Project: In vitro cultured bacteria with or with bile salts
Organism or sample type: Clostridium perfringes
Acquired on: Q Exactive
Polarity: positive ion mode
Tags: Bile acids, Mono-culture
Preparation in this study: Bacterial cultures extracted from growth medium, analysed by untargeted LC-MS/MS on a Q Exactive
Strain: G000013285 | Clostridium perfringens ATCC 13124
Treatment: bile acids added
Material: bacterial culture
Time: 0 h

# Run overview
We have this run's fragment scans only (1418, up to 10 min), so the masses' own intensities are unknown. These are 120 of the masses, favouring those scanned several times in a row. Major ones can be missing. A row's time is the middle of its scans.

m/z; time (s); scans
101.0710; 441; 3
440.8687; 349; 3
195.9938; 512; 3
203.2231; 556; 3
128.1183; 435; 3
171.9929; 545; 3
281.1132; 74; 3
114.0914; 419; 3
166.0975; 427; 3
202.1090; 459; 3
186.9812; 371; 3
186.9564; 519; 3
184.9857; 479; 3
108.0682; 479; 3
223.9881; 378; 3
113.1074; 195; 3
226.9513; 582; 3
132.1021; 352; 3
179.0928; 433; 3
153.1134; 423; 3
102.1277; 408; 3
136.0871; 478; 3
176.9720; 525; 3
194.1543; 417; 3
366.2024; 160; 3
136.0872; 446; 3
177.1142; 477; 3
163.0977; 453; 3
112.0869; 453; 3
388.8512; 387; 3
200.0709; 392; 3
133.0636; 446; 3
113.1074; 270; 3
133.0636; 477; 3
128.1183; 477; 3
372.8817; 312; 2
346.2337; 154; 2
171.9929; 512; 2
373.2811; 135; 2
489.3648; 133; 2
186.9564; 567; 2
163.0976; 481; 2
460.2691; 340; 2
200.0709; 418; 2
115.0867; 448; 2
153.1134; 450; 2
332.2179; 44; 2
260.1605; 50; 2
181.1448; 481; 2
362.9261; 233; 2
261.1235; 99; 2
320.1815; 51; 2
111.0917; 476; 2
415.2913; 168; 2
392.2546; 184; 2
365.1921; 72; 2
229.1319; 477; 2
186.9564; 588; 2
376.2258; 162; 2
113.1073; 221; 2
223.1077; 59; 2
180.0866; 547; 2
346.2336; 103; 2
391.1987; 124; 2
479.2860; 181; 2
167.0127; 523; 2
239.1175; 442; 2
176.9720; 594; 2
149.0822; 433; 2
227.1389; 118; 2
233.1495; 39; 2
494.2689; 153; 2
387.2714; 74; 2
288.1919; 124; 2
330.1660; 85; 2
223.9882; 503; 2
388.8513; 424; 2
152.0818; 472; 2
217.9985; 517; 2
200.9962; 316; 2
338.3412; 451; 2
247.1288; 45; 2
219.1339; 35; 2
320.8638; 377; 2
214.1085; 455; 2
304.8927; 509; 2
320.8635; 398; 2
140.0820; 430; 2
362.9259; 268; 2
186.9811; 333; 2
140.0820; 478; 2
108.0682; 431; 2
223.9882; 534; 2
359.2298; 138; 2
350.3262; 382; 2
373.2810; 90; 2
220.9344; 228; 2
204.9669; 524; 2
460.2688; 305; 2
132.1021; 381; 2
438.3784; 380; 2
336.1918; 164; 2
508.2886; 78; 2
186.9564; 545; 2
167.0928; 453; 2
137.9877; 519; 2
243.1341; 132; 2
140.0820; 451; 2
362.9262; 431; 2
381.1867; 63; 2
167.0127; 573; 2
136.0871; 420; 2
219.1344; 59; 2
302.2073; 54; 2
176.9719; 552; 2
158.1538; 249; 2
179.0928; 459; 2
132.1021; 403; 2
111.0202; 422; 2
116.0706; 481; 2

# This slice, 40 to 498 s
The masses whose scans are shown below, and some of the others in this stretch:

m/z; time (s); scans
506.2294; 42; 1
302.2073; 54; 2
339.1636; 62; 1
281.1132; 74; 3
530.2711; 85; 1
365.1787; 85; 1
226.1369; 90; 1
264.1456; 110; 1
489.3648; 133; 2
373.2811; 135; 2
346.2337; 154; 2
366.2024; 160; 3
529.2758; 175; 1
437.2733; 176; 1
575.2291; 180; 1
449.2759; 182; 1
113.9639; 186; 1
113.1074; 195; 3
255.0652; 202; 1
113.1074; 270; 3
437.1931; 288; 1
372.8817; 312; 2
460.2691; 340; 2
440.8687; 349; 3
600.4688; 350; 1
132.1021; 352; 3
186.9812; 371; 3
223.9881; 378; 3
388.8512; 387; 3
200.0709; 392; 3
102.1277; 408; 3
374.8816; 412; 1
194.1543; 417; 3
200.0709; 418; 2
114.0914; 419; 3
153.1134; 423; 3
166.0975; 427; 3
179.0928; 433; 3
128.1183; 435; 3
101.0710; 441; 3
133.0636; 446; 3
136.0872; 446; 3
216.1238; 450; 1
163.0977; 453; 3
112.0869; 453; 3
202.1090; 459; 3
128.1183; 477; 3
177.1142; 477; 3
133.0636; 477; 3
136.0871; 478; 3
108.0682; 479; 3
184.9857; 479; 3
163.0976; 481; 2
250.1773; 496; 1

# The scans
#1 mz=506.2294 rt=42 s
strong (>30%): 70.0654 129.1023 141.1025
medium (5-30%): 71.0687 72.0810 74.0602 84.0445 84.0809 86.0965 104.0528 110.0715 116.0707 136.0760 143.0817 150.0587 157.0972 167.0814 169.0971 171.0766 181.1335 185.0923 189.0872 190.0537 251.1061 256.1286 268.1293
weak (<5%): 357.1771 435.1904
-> Ion formula probably C20H36N5O8S+.
Assigned peaks: 70.0654 C4H8N+; 72.0810 C4H10N+; 74.0602 C3H8NO+; 84.0445 C4H6NO+; 84.0809 C5H10N+; 86.0965 C5H12N+; 104.0528 C4H10NS+; 110.0715 C5H8N3+; 116.0707 C5H10NO2+; 129.1023 C6H13N2O+; 136.0760 C8H10NO+; 141.1025 C7H13N2O+; 143.0817 C6H11N2O2+; 150.0587 C5H12NO2S+; 157.0972 C7H13N2O2+; 167.0814 C8H11N2O2+; 169.0971 C8H13N2O2+; 171.0766 C7H11N2O3+; 181.1335 C10H17N2O+; 185.0923 C8H13N2O3+; 189.0872 C7H13N2O4+; 190.0537 C7H12NO3S+; 268.1293 C12H18N3O4+; 357.1771 C15H25N4O6+; 435.1904 C17H31N4O7S+ loss of C3H5NO
Possible structures for C20H35N5O8S [M+H]+ (probability): CSCCC(NC(=O)C(NC(=O)C(CO)NC(=O)C1CCCN1C(=O)C(C)N)C(C)O)C(=O)O (in silico) 10%; other 90%

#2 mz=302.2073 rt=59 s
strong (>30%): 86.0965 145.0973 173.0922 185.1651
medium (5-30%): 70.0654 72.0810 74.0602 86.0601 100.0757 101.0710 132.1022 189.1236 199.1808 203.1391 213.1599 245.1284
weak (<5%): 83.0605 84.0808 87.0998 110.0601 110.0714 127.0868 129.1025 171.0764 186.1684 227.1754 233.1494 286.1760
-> [M+H]+ of C14H27N3O4; a weak lead is Val-Ala-Ile, CCC(C)C(NC(=O)C(C)NC(=O)C(N)C(C)C)C(=O)O or something close to it. Likely class: Polypeptides.
Assigned peaks: 70.0654 C4H8N+; 72.0810 C4H10N+; 74.0602 C3H8NO+; 84.0808 C5H10N+; 86.0601 C4H8NO+; 86.0965 C5H12N+; 100.0757 C5H10NO+; 101.0710 C4H9N2O+; 127.0868 C6H11N2O+; 129.1025 C6H13N2O+; 132.1022 C6H14NO2+; 145.0973 C6H13N2O2+; 173.0922 C7H13N2O3+; 185.1651 C10H21N2O+; 189.1236 C8H17N2O3+; 199.1808 C11H23N2O+; 203.1391 C9H19N2O3+ loss of C5H9NO; 213.1599 C11H21N2O2+ loss of C3H7NO2

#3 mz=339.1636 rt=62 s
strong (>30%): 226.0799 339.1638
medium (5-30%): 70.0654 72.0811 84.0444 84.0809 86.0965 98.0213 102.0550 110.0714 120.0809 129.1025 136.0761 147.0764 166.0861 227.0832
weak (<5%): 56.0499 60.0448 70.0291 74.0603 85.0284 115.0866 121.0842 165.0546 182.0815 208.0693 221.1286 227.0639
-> Ion formula probably C13H24N4NaO5+.
Assigned peaks: 56.0499 C3H6N+; 60.0448 C2H6NO+; 70.0654 C4H8N+; 72.0811 C4H10N+; 84.0444 C4H6NO+; 84.0809 C5H10N+; 85.0284 C4H5O2+; 86.0965 C5H12N+; 98.0213 C2H5NNaO2+; 102.0550 C4H8NO2+; 110.0714 C5H8N3+; 120.0809 C8H10N+; 129.1025 C6H13N2O+; 136.0761 C8H10NO+; 147.0764 C5H11N2O3+; 166.0861 C9H12NO2+; 208.0693 C7H11N3NaO3+; 226.0799 C7H13N3NaO4+; 339.1638 C13H24N4NaO5+ (precursor)

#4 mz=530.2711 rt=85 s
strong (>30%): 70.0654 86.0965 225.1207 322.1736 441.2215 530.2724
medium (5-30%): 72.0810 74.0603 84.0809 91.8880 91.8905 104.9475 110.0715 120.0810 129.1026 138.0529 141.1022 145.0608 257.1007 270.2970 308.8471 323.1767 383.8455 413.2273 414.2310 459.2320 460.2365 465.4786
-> Likely formula C23H37N7O6 ([M+Na]+, ion C23H37N7NaO6+). Likely class: Polypeptides. This ion alone may not settle the call.
Assigned peaks: 70.0654 C4H8N+; 72.0810 C4H10N+; 74.0603 C3H8NO+; 84.0809 C5H10N+; 86.0965 C5H12N+; 110.0715 C5H8N3+; 120.0810 C8H10N+; 129.1026 C6H13N2O+; 141.1022 C7H13N2O+; 145.0608 C5H9N2O3+; 225.1207 C9H18N2NaO3+; 413.2273 C19H30N6NaO3+; 441.2215 C20H30N6NaO4+ loss of C3H7NO2; 459.2320 C20H32N6NaO5+ loss of C3H5NO; 530.2724 C23H37N7NaO6+ (precursor)

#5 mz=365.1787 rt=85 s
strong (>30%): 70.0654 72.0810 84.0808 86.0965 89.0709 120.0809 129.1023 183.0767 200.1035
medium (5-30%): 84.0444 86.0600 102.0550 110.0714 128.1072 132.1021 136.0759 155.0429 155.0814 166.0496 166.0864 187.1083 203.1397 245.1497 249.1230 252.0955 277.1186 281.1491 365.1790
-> Ion formula probably C15H26N4NaO5+. This ion alone may not settle the call.
Assigned peaks: 70.0654 C4H8N+; 72.0810 C4H10N+; 84.0444 C4H6NO+; 84.0808 C5H10N+; 86.0600 C4H8NO+; 86.0965 C5H12N+; 89.0709 C3H9N2O+; 102.0550 C4H8NO2+; 110.0714 C5H8N3+; 120.0809 C8H10N+; 128.1072 C7H14NO+; 129.1023 C6H13N2O+; 132.1021 C6H14NO2+; 136.0759 C8H10NO+; 155.0429 C4H8N2NaO3+; 155.0814 C7H11N2O2+; 166.0496 C8H8NO3+; 166.0864 C9H12NO2+; 183.0767 C8H11N2O3+; 187.1083 C8H15N2O3+; 200.1035 C8H14N3O3+; 203.1397 C9H19N2O3+; 245.1497 C11H21N2O4+; 249.1230 C13H17N2O3+; 252.0955 C9H15N3NaO4+; 277.1186 C14H17N2O4+; 281.1491 C14H21N2O4+ loss of CH5N2NaO; 365.1790 C15H26N4NaO5+ (precursor)

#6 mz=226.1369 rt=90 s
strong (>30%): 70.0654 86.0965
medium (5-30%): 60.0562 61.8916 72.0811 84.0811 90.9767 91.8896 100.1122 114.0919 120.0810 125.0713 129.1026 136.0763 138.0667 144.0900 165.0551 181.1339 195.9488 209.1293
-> Small ions: 120.0810 C8H10N+, 100.1122 C6H14N+, 86.0965 C5H12N+, 84.0811 C5H10N+, 72.0811 C4H10N+, 70.0654 C4H8N+.

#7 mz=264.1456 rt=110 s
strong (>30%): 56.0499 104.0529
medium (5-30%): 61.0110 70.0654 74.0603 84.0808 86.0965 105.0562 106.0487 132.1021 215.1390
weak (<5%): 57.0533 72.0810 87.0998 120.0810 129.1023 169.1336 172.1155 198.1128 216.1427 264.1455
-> Likely Leu-met, CSCCC(NC(=O)C(N)CC(C)C)C(=O)O or a close isomer (C11H22N2O3S, [M+H]+). Likely class: Carboxylic acids and derivatives. The selected precursor is its M+1 isotope peak.

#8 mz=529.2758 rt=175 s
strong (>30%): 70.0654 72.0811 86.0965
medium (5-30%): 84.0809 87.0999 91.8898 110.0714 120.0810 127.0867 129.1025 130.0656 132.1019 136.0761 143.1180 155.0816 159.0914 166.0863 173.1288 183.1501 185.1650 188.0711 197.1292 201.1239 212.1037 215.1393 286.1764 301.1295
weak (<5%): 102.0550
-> Small ions: 173.1288 C8H17N2O2+, 159.0914 C10H11N2+, 155.0816 C7H11N2O2+, 143.1180 C7H15N2O+, 136.0761 C8H10NO+, 132.1019 C6H14NO2+, 130.0656 C9H8N+, 129.1025 C6H13N2O+, 127.0867 C6H11N2O+, 120.0810 C8H10N+, 110.0714 C5H8N3+, 86.0965 C5H12N+, 84.0809 C5H10N+, 72.0811 C4H10N+, 70.0654 C4H8N+. Tentative formulas, best first: C25H41N2O10+, score 0.46.

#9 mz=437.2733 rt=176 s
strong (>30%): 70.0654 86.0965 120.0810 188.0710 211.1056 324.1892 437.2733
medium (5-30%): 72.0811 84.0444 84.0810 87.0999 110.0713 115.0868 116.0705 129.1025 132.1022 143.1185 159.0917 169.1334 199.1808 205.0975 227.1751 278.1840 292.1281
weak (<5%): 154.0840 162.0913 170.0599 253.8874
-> Likely formula C20H38N4O5 ([M+Na]+, ion C20H38N4NaO5+). This ion alone may not settle the call.
Assigned peaks: 70.0654 C4H8N+; 72.0811 C4H10N+; 84.0444 C4H6NO+; 84.0810 C5H10N+; 86.0965 C5H12N+; 110.0713 C5H8N3+; 115.0868 C5H11N2O+; 116.0705 C5H10NO2+; 120.0810 C8H10N+; 129.1025 C6H13N2O+; 132.1022 C6H14NO2+; 143.1185 C7H15N2O+; 154.0840 C6H13NNaO2+; 159.0917 C10H11N2+; 162.0913 C10H12NO+; 169.1334 C9H17N2O+; 170.0599 C11H8NO+; 188.0710 C11H10NO2+; 199.1808 C11H23N2O+; 205.0975 C11H13N2O2+; 211.1056 C8H16N2NaO3+; 227.1751 C12H23N2O2+; 278.1840 C13H25N3NaO2+; 324.1892 C14H27N3NaO4+; 437.2733 C20H38N4NaO5+ (precursor)

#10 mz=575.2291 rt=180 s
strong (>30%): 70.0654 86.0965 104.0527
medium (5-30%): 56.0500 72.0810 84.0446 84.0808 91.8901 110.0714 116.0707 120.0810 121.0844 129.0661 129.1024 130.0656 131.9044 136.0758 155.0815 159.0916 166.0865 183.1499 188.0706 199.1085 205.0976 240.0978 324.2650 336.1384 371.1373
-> Small ions: 159.0916 C10H11N2+, 155.0815 C7H11N2O2+, 136.0758 C8H10NO+, 130.0656 C9H8N+, 129.1024 C6H13N2O+, 129.0661 C5H9N2O2+, 120.0810 C8H10N+, 116.0707 C5H10NO2+, 110.0714 C5H8N3+, 86.0965 C5H12N+, 84.0808 C5H10N+, 84.0446 C4H6NO+, 72.0810 C4H10N+, 70.0654 C4H8N+, 56.0500 C3H6N+.

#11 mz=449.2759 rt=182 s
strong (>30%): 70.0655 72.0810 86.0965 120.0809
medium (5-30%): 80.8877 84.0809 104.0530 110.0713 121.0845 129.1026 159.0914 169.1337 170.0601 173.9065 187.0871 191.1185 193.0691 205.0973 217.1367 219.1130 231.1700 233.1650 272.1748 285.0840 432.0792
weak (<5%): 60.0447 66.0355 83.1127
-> Likely formula C23H36N4O5 ([M+H]+, ion C23H37N4O5+).
Assigned peaks: 60.0447 C2H6NO+; 70.0655 C4H8N+; 72.0810 C4H10N+; 84.0809 C5H10N+; 86.0965 C5H12N+; 110.0713 C5H8N3+; 120.0809 C8H10N+; 129.1026 C6H13N2O+; 159.0914 C10H11N2+; 169.1337 C9H17N2O+; 170.0601 C11H8NO+; 187.0871 C11H11N2O+; 191.1185 C11H15N2O+; 205.0973 C11H13N2O2+; 219.1130 C12H15N2O2+; 231.1700 C11H23N2O3+; 233.1650 C14H21N2O+

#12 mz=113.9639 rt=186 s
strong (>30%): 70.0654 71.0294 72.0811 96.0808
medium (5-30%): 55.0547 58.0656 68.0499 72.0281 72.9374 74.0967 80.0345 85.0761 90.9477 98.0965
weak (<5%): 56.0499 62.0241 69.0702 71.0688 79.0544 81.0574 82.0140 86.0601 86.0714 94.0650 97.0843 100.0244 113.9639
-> No confident match or formula.

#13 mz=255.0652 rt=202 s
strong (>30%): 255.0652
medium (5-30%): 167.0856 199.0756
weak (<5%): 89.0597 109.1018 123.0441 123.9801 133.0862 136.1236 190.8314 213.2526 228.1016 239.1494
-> Composition C15H11O4+; not identified further.

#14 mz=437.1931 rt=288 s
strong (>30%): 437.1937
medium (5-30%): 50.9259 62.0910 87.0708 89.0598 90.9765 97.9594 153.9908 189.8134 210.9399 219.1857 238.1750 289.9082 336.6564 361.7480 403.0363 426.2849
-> Ion formula probably C24H30NaO6+. This scan alone may not settle the call.

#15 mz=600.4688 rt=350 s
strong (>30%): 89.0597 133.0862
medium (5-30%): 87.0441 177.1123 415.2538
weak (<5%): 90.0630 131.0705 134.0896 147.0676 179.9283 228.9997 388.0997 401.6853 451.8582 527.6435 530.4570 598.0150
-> Likely Polidocanol, CCCCCCCCCCCCOCCOCCOCCOCCOCCOCCOCCOCCOCCO or a close isomer (C30H62O10, [M+NH4]+). Likely class: Organooxygen compounds.
Assigned peaks: 87.0441 C4H7O2+; 89.0597 C4H9O2+; 133.0862 C6H13O3+; 177.1123 C8H17O4+; 415.2538 C18H39O10+

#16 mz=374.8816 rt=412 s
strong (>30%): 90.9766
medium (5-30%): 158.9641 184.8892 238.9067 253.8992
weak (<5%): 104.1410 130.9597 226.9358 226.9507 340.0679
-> Reads as inorganic or metal-containing ion.

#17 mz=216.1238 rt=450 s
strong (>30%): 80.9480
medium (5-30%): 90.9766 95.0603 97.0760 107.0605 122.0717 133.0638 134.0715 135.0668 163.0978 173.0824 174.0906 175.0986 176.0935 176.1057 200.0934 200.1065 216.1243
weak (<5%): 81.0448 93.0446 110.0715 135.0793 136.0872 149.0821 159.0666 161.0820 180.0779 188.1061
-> Ion formula probably C11H14N5+. This spectrum alone may not be enough to confirm it. Much of the strong signal is not assigned to this ion.

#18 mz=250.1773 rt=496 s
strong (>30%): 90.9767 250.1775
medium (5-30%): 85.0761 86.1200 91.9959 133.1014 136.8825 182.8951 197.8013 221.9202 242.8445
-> Small ions: 85.0761 C4H9N2+.

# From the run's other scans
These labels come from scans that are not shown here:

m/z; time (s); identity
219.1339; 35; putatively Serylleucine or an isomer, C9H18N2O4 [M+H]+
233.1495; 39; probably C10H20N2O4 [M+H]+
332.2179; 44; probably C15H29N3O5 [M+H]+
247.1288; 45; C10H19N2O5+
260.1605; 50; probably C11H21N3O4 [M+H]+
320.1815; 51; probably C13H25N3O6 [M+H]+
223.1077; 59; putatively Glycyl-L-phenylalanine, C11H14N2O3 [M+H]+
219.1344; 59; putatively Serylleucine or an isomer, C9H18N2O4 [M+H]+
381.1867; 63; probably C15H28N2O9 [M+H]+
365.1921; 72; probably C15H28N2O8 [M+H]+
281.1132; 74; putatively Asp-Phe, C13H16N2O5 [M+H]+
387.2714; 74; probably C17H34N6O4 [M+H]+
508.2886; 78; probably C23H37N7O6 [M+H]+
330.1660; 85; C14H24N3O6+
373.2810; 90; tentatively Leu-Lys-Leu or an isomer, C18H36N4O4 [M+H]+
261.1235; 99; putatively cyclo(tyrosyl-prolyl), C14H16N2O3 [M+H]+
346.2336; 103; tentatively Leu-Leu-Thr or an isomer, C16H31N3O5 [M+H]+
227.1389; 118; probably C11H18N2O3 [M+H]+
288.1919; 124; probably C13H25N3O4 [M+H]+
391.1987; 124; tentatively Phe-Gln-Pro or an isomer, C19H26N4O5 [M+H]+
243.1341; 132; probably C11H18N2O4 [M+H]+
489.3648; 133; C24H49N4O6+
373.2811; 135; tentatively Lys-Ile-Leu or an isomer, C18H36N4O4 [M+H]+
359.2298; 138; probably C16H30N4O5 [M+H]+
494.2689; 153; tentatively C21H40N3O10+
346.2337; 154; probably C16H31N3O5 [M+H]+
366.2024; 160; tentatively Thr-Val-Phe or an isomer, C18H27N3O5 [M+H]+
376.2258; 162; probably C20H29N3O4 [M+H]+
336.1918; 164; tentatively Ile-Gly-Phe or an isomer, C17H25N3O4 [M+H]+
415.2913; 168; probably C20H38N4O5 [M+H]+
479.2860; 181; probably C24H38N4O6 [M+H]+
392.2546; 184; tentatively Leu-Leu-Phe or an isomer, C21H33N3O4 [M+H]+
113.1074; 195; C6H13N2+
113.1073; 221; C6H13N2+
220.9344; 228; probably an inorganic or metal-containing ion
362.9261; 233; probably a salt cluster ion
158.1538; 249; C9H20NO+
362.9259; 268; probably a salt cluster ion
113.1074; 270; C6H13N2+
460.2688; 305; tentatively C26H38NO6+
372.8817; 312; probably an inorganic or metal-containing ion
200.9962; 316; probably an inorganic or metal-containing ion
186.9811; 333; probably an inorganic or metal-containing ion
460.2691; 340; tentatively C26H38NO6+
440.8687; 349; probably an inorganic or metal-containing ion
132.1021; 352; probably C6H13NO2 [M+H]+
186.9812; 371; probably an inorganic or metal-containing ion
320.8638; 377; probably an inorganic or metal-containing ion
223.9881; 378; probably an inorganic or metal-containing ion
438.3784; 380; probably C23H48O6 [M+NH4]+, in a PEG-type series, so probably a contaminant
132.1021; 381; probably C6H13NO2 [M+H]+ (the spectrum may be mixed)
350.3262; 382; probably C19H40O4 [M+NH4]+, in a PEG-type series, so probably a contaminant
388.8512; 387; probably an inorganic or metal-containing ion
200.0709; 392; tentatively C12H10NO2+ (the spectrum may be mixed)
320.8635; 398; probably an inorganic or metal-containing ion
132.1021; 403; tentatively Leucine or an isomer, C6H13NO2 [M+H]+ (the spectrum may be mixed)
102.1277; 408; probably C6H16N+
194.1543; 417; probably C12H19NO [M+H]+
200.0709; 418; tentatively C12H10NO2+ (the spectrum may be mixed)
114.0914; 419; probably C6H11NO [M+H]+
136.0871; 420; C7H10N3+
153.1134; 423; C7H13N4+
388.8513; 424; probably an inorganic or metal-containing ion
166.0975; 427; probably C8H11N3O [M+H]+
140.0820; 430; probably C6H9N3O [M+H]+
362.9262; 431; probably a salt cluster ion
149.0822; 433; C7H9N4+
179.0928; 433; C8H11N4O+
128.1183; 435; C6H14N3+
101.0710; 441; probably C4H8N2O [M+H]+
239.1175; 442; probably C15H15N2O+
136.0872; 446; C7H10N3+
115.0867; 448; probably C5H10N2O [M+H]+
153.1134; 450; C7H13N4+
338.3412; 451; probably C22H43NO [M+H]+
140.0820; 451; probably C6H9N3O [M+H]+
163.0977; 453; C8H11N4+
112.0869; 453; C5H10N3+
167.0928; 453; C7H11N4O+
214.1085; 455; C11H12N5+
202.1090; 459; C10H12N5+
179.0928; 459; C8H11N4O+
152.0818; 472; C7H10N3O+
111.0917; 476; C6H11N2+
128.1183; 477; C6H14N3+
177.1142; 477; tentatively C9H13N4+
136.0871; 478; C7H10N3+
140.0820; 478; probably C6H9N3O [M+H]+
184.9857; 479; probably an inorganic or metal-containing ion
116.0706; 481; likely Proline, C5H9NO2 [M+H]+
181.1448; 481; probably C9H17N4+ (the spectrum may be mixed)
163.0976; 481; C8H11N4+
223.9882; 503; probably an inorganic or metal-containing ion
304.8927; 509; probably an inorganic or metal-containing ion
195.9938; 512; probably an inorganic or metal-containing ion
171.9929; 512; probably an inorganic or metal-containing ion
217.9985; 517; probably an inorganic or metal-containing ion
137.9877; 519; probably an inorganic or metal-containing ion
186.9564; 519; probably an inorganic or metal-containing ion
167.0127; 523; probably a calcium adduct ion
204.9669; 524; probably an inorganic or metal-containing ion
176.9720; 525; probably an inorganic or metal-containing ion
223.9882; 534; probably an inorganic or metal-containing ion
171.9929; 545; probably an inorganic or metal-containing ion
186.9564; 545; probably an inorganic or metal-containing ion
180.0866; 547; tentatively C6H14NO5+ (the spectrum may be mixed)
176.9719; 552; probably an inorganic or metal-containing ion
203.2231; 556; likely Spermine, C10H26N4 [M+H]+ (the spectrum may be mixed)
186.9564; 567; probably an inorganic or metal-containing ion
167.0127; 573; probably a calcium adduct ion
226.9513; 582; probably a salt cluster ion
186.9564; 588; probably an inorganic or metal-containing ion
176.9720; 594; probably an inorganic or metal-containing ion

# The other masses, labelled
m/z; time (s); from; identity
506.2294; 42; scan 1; tentatively C20H36N5O8S+
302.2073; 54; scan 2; tentatively Val-Ala-Ile or an isomer, C14H27N3O4 [M+H]+
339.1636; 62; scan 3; tentatively C13H24N4NaO5+
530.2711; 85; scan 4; probably C23H37N7O6 [M+Na]+
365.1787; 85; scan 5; tentatively C15H26N4NaO5+
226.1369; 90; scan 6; unassigned
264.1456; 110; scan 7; perhaps an isotope peak of C11H23N2O3S+
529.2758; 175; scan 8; unassigned
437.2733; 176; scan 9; probably C20H38N4O5 [M+Na]+
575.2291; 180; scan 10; unassigned
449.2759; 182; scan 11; probably C23H36N4O5 [M+H]+
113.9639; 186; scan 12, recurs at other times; unassigned (perhaps background, or a peak's tail)
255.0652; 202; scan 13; probably C15H11O4+
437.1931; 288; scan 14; tentatively C24H30NaO6+
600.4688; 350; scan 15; likely Polidocanol or an isomer, C30H62O10 [M+NH4]+, usually a lab contaminant
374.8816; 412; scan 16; probably an inorganic or metal-containing ion
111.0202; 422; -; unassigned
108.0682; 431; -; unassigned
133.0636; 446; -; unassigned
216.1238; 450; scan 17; tentatively C11H14N5+ (the spectrum may be mixed)
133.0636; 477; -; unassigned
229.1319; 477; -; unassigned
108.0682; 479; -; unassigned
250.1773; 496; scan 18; unassigned